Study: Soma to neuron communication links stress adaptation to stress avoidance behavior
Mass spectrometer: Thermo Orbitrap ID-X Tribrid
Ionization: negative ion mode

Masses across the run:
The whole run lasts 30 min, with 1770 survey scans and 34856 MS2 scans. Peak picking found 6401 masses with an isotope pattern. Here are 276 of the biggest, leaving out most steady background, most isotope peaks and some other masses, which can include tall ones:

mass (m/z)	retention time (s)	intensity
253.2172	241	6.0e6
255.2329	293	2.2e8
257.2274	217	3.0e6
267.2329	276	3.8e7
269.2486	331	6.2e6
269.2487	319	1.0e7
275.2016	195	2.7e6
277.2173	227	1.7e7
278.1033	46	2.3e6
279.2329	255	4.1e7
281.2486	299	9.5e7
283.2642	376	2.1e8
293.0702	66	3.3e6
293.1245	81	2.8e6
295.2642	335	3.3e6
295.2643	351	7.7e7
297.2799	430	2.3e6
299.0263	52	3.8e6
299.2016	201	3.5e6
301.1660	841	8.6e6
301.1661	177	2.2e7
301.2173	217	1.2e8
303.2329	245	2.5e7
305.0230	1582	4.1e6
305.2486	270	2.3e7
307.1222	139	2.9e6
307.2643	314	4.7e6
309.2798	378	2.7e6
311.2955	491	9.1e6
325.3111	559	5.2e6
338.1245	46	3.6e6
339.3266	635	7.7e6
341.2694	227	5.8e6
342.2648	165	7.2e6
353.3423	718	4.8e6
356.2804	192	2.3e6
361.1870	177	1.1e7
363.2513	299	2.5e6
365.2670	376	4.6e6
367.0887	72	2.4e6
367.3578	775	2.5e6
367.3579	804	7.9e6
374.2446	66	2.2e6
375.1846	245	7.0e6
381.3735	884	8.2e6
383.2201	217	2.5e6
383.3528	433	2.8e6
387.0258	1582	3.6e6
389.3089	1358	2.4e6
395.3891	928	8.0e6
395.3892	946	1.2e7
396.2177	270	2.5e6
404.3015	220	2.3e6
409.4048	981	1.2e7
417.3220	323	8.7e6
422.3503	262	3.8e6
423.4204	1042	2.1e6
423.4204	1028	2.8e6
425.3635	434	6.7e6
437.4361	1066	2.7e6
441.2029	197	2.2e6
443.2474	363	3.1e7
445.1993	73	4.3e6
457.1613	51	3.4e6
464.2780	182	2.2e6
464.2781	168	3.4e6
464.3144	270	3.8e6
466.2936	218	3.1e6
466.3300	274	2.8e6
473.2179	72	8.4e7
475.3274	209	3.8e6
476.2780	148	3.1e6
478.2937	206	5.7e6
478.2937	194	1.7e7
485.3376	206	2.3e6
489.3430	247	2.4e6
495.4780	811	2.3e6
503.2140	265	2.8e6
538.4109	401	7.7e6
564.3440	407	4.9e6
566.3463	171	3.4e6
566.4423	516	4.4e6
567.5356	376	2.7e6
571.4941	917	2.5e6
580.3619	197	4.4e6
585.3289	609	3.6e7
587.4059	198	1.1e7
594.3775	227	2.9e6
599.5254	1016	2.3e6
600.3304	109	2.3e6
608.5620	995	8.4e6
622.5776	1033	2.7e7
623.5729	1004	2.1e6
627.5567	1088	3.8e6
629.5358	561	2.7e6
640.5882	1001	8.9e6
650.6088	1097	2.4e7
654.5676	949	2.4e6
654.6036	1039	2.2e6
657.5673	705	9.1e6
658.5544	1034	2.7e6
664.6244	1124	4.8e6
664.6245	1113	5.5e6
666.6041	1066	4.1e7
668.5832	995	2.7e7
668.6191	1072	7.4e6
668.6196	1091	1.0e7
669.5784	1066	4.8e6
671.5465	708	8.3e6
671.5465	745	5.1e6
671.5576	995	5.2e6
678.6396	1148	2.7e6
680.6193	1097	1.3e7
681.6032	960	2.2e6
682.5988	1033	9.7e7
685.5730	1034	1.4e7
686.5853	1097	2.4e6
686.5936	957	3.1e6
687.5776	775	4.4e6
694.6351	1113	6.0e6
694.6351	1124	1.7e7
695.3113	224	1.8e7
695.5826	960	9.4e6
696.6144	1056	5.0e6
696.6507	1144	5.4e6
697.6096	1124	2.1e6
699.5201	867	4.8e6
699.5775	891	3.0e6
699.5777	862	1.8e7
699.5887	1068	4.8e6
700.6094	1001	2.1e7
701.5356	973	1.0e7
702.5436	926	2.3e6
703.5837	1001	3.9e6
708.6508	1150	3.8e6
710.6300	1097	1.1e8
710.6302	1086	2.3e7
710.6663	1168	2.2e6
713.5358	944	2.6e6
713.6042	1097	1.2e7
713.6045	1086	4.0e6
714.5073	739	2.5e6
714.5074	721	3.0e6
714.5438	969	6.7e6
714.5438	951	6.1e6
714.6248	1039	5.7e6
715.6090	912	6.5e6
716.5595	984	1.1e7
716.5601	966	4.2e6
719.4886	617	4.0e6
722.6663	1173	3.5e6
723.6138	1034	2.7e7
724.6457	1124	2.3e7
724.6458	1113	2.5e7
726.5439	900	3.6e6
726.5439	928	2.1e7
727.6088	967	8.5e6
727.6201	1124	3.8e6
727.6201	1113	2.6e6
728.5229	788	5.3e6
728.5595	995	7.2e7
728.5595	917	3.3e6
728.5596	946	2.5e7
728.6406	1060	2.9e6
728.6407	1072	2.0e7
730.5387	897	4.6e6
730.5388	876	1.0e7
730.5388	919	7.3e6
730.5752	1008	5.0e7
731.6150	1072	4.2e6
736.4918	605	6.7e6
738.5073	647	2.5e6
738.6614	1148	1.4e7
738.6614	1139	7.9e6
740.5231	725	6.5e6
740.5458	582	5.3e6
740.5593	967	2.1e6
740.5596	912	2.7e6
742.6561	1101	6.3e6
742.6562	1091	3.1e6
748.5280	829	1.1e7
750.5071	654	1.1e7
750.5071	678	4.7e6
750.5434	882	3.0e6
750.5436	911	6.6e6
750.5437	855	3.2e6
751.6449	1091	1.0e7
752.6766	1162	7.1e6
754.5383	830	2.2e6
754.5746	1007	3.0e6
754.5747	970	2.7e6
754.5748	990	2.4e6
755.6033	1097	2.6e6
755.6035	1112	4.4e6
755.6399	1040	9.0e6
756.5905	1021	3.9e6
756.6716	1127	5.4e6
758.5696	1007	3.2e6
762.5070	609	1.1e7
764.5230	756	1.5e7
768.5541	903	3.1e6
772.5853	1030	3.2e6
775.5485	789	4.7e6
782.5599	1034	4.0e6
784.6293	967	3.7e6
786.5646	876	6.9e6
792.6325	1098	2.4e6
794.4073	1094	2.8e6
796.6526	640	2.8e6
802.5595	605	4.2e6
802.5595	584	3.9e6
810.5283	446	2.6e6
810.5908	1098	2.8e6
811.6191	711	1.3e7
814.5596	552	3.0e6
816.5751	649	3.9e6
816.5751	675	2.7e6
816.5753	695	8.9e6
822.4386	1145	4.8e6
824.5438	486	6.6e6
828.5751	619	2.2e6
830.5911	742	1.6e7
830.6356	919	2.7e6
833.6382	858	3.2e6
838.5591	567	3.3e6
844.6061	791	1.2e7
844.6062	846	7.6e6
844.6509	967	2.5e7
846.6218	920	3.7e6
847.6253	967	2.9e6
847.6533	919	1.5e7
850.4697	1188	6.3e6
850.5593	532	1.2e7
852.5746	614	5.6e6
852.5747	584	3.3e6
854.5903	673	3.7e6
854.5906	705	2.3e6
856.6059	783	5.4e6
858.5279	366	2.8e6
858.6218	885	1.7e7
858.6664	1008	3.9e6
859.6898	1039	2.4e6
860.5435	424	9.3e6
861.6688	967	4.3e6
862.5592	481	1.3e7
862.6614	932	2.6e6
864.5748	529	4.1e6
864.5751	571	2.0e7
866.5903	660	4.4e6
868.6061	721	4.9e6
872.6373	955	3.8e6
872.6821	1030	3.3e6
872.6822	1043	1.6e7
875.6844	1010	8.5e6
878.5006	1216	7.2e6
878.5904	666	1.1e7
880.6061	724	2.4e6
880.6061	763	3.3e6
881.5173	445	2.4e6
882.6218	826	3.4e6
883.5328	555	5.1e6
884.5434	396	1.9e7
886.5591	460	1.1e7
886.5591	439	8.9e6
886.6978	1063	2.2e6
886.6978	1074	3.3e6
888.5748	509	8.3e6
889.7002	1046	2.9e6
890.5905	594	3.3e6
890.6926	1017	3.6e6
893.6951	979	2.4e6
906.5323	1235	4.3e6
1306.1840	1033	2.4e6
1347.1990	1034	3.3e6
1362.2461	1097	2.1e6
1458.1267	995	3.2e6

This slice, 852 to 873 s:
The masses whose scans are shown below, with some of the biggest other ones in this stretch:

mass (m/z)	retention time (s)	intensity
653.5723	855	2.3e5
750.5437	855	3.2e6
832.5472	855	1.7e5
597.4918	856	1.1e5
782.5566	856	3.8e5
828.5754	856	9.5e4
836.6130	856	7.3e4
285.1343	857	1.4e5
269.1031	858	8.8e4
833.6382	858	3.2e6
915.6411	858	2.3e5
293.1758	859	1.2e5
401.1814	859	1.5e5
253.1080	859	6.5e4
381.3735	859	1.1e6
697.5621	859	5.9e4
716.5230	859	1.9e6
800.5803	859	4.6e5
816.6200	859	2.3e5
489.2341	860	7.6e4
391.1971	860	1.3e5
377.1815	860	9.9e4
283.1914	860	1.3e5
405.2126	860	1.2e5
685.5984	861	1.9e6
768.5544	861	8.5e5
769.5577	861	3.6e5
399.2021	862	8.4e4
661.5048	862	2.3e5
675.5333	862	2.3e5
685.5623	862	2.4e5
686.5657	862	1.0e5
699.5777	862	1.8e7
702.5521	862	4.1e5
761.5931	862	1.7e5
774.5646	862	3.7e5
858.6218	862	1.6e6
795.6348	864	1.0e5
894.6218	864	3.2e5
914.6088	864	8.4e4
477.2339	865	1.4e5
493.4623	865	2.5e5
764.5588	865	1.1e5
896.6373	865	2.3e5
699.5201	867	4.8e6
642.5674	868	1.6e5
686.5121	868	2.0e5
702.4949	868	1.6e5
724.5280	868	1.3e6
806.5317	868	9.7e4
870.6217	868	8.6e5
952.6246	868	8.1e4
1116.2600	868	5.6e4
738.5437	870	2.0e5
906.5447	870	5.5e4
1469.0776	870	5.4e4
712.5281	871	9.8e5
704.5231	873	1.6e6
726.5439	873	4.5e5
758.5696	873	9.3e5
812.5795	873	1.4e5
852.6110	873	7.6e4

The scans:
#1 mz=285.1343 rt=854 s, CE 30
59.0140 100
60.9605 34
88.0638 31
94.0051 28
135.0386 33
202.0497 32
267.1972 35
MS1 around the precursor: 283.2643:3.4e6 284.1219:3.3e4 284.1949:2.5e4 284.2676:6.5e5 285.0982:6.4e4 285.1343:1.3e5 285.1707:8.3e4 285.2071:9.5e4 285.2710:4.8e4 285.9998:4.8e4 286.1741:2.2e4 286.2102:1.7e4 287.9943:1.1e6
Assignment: The ion is C14H21O6-. This scan alone may not settle the call. The spectrum may be mixed.

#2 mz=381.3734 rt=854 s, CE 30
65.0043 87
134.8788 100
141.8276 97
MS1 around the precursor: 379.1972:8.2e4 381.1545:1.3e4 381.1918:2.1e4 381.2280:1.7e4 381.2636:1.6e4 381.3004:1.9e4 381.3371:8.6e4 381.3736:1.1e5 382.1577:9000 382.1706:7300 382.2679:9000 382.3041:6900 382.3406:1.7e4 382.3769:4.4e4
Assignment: Best ion formula, uncertain: C25H49O2-. This scan alone may not settle the call. The spectrum may be mixed.

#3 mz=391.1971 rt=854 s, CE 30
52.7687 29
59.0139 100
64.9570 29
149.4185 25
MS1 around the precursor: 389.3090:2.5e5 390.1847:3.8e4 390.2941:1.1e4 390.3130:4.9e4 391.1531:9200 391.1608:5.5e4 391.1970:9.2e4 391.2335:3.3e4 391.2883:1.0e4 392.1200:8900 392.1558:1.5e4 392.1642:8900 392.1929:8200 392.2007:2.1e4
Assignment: The ion is C18H31O9-. This scan alone may not settle the call. Confidence 0.90. The spectrum may be mixed.
Fragment ions:
  59.0139 = C2H3O2-

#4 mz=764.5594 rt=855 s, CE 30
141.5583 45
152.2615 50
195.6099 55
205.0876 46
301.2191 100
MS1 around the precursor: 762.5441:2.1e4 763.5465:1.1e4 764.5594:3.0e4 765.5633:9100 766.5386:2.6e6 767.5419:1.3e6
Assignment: The ion is C44H79NO7P-. This scan alone may not settle the call. Some main peaks are unassigned, so the spectrum may be mixed.

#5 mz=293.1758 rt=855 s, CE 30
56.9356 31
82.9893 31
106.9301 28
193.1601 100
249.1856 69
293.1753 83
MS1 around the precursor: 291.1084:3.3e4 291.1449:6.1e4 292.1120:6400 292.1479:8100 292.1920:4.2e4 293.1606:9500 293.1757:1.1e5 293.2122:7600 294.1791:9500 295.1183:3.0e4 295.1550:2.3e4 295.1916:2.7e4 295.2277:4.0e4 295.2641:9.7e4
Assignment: The ion is C17H25O4-. Confidence 0.92.
Fragment ions:
  193.1601 = C13H21O- (loss of C4H4O3)
  249.1856 = C16H25O2- (loss of CO2)
  293.1753 = C17H25O4- (precursor)

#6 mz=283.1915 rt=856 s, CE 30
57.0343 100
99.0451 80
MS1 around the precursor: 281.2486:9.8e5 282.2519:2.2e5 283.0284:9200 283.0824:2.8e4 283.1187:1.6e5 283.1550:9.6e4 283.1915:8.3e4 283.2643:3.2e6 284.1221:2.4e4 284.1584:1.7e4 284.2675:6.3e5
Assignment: The ion is C16H27O4-. Confidence 0.92.
Fragment ions:
  57.0343 = C3H5O-
  99.0451 = C5H7O2- (loss of C11H20O2)

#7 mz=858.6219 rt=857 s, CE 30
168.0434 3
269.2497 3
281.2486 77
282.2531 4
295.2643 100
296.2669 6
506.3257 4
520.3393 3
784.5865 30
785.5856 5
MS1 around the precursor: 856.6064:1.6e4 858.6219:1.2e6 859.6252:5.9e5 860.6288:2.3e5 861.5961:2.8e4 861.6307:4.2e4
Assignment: Fragments are those of a phosphatidylcholine. Mass fits PC 18:1_19:1, C45H86NO8P, as [M+CH3COO]-.
Fragment ions:
  281.2486 = C18H33O2-
  295.2643 = C19H35O2-
  784.5865 = C44H83NO8P- (loss of C3H6O2)

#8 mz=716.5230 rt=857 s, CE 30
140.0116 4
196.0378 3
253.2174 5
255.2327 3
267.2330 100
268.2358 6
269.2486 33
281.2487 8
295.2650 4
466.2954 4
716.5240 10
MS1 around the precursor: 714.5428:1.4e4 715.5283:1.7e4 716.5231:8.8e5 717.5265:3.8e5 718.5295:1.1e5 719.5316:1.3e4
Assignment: [M-H]- of PE 17:0_17:1, C39H76NO8P (rule-based lipid annotation).
Fragment ions:
  253.2174 = C16H29O2-
  267.2330 = C17H31O2-
  269.2486 = C17H33O2-
  281.2487 = C18H33O2-
  716.5240 = C39H75NO8P- (precursor)

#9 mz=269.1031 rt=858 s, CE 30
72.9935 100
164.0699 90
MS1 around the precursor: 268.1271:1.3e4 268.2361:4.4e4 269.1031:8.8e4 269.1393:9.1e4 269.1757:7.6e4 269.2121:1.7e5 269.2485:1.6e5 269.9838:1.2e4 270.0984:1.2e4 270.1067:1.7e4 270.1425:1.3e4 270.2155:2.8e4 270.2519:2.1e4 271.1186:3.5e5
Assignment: Best ion formula, uncertain: C13H17O6-. This scan alone may not settle the call. Confidence 0.81. The spectrum may be mixed.
Ranked candidates for C13H18O6 [M-H]-:
  OCC(O)C1OC(c2ccccc2)OC(CO)C1O: 0.19
  none of these: 0.81
Fragment ions:
  72.9935 = C2HO3- (loss of C11H16O3)

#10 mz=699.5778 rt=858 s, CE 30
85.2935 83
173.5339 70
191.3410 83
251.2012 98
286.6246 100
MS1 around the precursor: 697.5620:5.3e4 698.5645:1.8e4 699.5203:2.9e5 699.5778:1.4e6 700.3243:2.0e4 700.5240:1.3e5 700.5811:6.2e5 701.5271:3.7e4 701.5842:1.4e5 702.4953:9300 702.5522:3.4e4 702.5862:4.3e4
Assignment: Best ion formula, uncertain: C41H79O8-. Another ion of the same compound would help confirm this. Some main peaks are unassigned, so the spectrum may be mixed.

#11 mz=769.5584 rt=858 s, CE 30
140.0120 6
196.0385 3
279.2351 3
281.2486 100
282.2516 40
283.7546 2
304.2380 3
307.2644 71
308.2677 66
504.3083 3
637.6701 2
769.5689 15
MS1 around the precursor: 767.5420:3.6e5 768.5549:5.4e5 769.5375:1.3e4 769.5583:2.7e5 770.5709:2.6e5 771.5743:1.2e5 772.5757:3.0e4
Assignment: Likely the lipid PE 38:3 (C43H80NO8P, [M-H]-). The selected precursor is its M+1 isotope peak. Confidence 0.83.

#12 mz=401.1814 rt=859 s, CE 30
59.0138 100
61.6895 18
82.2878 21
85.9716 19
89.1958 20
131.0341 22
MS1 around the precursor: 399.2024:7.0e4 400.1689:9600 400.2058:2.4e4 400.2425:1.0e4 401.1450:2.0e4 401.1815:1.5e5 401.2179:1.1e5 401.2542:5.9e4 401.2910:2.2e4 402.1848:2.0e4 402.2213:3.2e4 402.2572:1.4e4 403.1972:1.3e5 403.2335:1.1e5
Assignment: Best ion formula, uncertain: C19H29O9-. Confidence 0.75. The spectrum may be mixed.
Fragment ions:
  59.0138 = C2H3O2-
  131.0341 = C5H7O4-

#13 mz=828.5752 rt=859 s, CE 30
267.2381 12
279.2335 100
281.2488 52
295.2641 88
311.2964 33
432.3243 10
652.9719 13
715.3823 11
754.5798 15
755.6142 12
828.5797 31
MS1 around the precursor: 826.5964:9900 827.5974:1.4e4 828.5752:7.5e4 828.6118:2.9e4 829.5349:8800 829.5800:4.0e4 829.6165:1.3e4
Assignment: Likely the lipid PC 36:3 (C44H82NO8P, [M+HCOO]-). Confidence 0.72.
Fragment ions:
  279.2335 = C18H31O2-
  281.2488 = C18H33O2-
  295.2641 = C19H35O2-
  311.2964 = C20H39O2-
  432.3243 = C23H47NO4P-
  828.5797 = C45H83NO10P- (precursor)

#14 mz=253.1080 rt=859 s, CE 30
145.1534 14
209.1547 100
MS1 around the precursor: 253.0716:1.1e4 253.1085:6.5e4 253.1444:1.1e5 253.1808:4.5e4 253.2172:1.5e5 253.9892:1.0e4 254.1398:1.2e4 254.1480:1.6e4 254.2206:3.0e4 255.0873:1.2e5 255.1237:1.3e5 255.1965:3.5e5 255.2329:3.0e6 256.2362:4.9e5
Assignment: The ion is C13H17O5-. Another ion of the same compound would help confirm this. The spectrum may be mixed.

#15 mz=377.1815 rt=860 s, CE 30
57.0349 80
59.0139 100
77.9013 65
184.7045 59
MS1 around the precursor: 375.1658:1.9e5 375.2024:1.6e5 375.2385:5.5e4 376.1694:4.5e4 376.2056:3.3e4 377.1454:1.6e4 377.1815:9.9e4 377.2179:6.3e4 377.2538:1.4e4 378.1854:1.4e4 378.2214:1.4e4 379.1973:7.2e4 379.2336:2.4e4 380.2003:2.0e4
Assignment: The ion is C17H29O9-. Confidence 0.91.
Fragment ions:
  57.0349 = C3H5O-
  59.0139 = C2H3O2-

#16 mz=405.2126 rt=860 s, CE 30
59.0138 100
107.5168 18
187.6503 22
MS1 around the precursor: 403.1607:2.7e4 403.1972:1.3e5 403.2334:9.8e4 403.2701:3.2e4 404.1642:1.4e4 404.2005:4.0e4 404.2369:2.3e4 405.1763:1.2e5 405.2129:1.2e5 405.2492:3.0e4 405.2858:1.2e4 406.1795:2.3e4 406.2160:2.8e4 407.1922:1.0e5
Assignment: Best ion formula, uncertain: C19H33O9-. This scan alone may not settle the call. Confidence 0.76. The spectrum may be mixed.
Fragment ions:
  59.0138 = C2H3O2-

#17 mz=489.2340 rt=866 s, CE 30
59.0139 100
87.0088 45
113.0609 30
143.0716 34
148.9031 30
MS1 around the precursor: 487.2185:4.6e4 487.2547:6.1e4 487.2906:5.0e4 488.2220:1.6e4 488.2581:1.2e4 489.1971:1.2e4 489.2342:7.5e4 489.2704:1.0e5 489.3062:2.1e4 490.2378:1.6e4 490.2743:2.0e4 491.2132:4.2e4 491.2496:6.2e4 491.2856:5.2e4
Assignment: Best ion formula, uncertain: C23H37O11-. This scan alone may not settle the call. Confidence 0.83. The spectrum may be mixed.
Fragment ions:
  59.0139 = C2H3O2-
  87.0088 = C3H3O3-
  113.0609 = C6H9O2-
  143.0716 = C7H11O3-

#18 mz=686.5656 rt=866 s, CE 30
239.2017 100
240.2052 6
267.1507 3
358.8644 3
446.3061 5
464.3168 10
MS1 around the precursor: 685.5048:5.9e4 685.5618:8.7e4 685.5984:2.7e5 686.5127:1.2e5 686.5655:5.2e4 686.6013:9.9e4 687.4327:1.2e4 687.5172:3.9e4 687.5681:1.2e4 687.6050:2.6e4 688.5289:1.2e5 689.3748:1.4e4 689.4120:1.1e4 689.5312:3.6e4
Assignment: Formula candidates: C42H76N3O2S- 0.37. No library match. The spectrum may be mixed.

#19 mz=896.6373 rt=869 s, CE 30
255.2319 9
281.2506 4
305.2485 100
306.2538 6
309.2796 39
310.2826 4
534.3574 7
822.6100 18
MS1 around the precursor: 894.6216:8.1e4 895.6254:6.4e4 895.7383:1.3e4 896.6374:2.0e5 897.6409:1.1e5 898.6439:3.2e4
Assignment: Likely formula C48H88NO8P ([M+CH3COO]-, ion C50H91NO10P-). Confidence 0.99. Likely class: Glycerophospholipids.
Fragment ions:
  305.2485 = C20H33O2-
  309.2796 = C20H37O2-
  534.3574 = C27H53NO7P-

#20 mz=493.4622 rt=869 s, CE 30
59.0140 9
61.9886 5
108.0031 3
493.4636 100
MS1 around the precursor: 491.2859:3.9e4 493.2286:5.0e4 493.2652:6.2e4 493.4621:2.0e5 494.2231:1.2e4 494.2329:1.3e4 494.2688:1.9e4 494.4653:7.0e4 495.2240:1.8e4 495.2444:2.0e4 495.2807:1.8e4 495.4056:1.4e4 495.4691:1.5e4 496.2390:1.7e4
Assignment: The ion is C32H61O3-. Confidence 0.91.
Fragment ions:
  59.0140 = C2H3O2-
  493.4636 = C32H61O3- (precursor)

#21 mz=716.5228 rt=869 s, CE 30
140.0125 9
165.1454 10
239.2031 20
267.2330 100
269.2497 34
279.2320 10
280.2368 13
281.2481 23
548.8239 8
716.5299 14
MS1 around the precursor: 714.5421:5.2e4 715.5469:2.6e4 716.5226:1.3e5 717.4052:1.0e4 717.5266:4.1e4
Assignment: [M-H]- of PE 17:0_17:1, C39H76NO8P (rule-based lipid annotation). Double-bond positions are not determined.
Fragment ions:
  140.0125 = C2H7NO4P-
  267.2330 = C17H31O2-
  279.2320 = C18H31O2-
  281.2481 = C18H33O2-
  716.5299 = C39H75NO8P- (precursor)

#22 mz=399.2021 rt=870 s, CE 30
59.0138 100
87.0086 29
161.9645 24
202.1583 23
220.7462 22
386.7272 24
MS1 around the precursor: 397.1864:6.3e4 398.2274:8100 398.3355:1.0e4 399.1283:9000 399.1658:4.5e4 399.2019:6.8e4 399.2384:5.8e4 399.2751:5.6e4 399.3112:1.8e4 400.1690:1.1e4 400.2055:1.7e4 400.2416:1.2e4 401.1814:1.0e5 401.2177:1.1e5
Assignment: Best ion formula, uncertain: C20H31O8-. Confidence 0.78. The spectrum may be mixed.
Fragment ions:
  59.0138 = C2H3O2-
  87.0086 = C3H3O3-

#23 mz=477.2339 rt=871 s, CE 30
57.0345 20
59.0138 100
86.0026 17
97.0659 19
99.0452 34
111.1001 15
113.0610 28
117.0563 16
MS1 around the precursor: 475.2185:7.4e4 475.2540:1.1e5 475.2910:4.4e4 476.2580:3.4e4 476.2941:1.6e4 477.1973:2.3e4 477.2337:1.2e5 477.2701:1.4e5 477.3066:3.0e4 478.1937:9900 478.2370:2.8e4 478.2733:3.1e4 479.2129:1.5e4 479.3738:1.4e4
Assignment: Best ion formula, uncertain: C22H37O11-. Confidence 0.86. The spectrum may be mixed.
Fragment ions:
  57.0345 = C3H5O-
  59.0138 = C2H3O2-
  97.0659 = C6H9O-
  99.0452 = C5H7O2-
  113.0610 = C6H9O2-
  117.0563 = C5H9O3-

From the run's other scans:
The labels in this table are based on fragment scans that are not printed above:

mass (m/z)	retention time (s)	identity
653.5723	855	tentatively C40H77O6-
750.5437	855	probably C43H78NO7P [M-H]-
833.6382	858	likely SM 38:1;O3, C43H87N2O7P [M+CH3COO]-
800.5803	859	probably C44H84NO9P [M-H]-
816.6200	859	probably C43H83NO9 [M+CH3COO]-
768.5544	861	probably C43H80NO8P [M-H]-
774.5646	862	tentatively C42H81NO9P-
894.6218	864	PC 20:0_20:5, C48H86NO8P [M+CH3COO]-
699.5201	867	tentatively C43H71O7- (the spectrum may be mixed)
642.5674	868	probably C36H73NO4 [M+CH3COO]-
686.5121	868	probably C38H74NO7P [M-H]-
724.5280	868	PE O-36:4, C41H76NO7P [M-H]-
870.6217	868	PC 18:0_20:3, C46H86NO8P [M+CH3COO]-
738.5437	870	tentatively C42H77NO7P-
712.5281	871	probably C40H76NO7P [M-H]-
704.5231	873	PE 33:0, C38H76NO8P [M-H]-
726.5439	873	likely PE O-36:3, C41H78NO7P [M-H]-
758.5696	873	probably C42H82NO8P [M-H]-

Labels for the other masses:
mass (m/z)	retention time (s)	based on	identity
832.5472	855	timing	probably [M-H+CH3COONa]- of the molecule that gives 750.5437 (C43H78NO7P)
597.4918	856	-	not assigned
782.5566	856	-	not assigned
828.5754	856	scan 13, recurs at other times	likely PC 36:3, C44H82NO8P [M+HCOO]- (perhaps background, or a peak's tail)
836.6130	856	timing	probably [M+NO3]- of the molecule that gives 833.6382 (likely SM 38:1;O3)
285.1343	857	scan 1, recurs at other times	probably C14H21O6- (the spectrum may be mixed) (perhaps background, or a peak's tail)
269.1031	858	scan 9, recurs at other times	tentatively C13H17O6- (the spectrum may be mixed) (perhaps background, or a peak's tail)
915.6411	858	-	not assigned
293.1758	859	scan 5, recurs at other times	C17H25O4- (perhaps background, or a peak's tail)
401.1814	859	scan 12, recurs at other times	tentatively C19H29O9- (the spectrum may be mixed) (perhaps background, or a peak's tail)
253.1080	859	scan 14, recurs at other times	probably C13H17O5- (the spectrum may be mixed) (perhaps background, or a peak's tail)
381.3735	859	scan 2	tentatively C25H49O2- (the spectrum may be mixed)
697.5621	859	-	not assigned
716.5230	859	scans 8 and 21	PE 17:0_17:1, C39H76NO8P [M-H]-
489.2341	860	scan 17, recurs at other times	tentatively C23H37O11- (the spectrum may be mixed) (perhaps background, or a peak's tail)
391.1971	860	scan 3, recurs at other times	probably C18H31O9- (the spectrum may be mixed) (perhaps background, or a peak's tail)
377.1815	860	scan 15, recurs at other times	C17H29O9- (perhaps background, or a peak's tail)
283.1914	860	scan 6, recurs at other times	C16H27O4- (perhaps background, or a peak's tail)
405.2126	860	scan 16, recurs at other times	tentatively C19H33O9- (the spectrum may be mixed) (perhaps background, or a peak's tail)
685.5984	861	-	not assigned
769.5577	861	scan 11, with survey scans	probably an isotope peak of 768.5544
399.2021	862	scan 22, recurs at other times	tentatively C20H31O8- (the spectrum may be mixed) (perhaps background, or a peak's tail)
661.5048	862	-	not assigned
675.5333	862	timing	probably [M+Cl]- of the molecule that gives 699.5777 (tentatively C39H76O6)
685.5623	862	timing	probably [M+HCOO]- of the molecule that gives 699.5777 (tentatively C39H76O6)
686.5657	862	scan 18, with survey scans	probably an isotope peak of 685.5623
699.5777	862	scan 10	tentatively C41H79O8- (the spectrum may be mixed), which with 685.5623, 675.5333 and 702.5521 fits [M+CH3COO]- of C39H76O6
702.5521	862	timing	probably [M+NO3]- of the molecule that gives 699.5777 (tentatively C39H76O6)
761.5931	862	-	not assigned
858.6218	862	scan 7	PC 18:1_19:1, C45H86NO8P [M+CH3COO]-
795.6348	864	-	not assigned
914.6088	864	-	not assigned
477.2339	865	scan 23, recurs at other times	tentatively C22H37O11- (the spectrum may be mixed) (perhaps background, or a peak's tail)
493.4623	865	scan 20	C32H61O3-
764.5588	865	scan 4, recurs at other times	probably C44H79NO7P- (the spectrum may be mixed) (perhaps background, or a peak's tail)
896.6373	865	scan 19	probably C48H88NO8P [M+CH3COO]-
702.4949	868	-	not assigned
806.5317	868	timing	probably [M-H+CH3COONa]- of the molecule that gives 724.5280 (PE O-36:4)
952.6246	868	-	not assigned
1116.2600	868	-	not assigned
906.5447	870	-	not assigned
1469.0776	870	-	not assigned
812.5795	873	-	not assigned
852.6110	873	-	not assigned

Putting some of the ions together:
- At 855 s, 2 masses probably come from one molecule, C43H78NO7P: 750.5437 [M-H]- and 832.5472 [M-H+CH3COONa]-.
- At 858 s, 2 masses probably come from one molecule, likely SM 38:1;O3 (C43H87N2O7P): 833.6382 [M+CH3COO]- and 836.6130 [M+NO3]-.
- At 862 s, 4 masses probably come from one molecule, C39H76O6: 699.5777 [M+CH3COO]-, 685.5623 [M+HCOO]-, 675.5333 [M+Cl]- and 702.5521 [M+NO3]-.
- At 868 s, 2 masses probably come from one molecule, PE O-36:4 (C41H76NO7P): 724.5280 [M-H]- and 806.5317 [M-H+CH3COONa]-.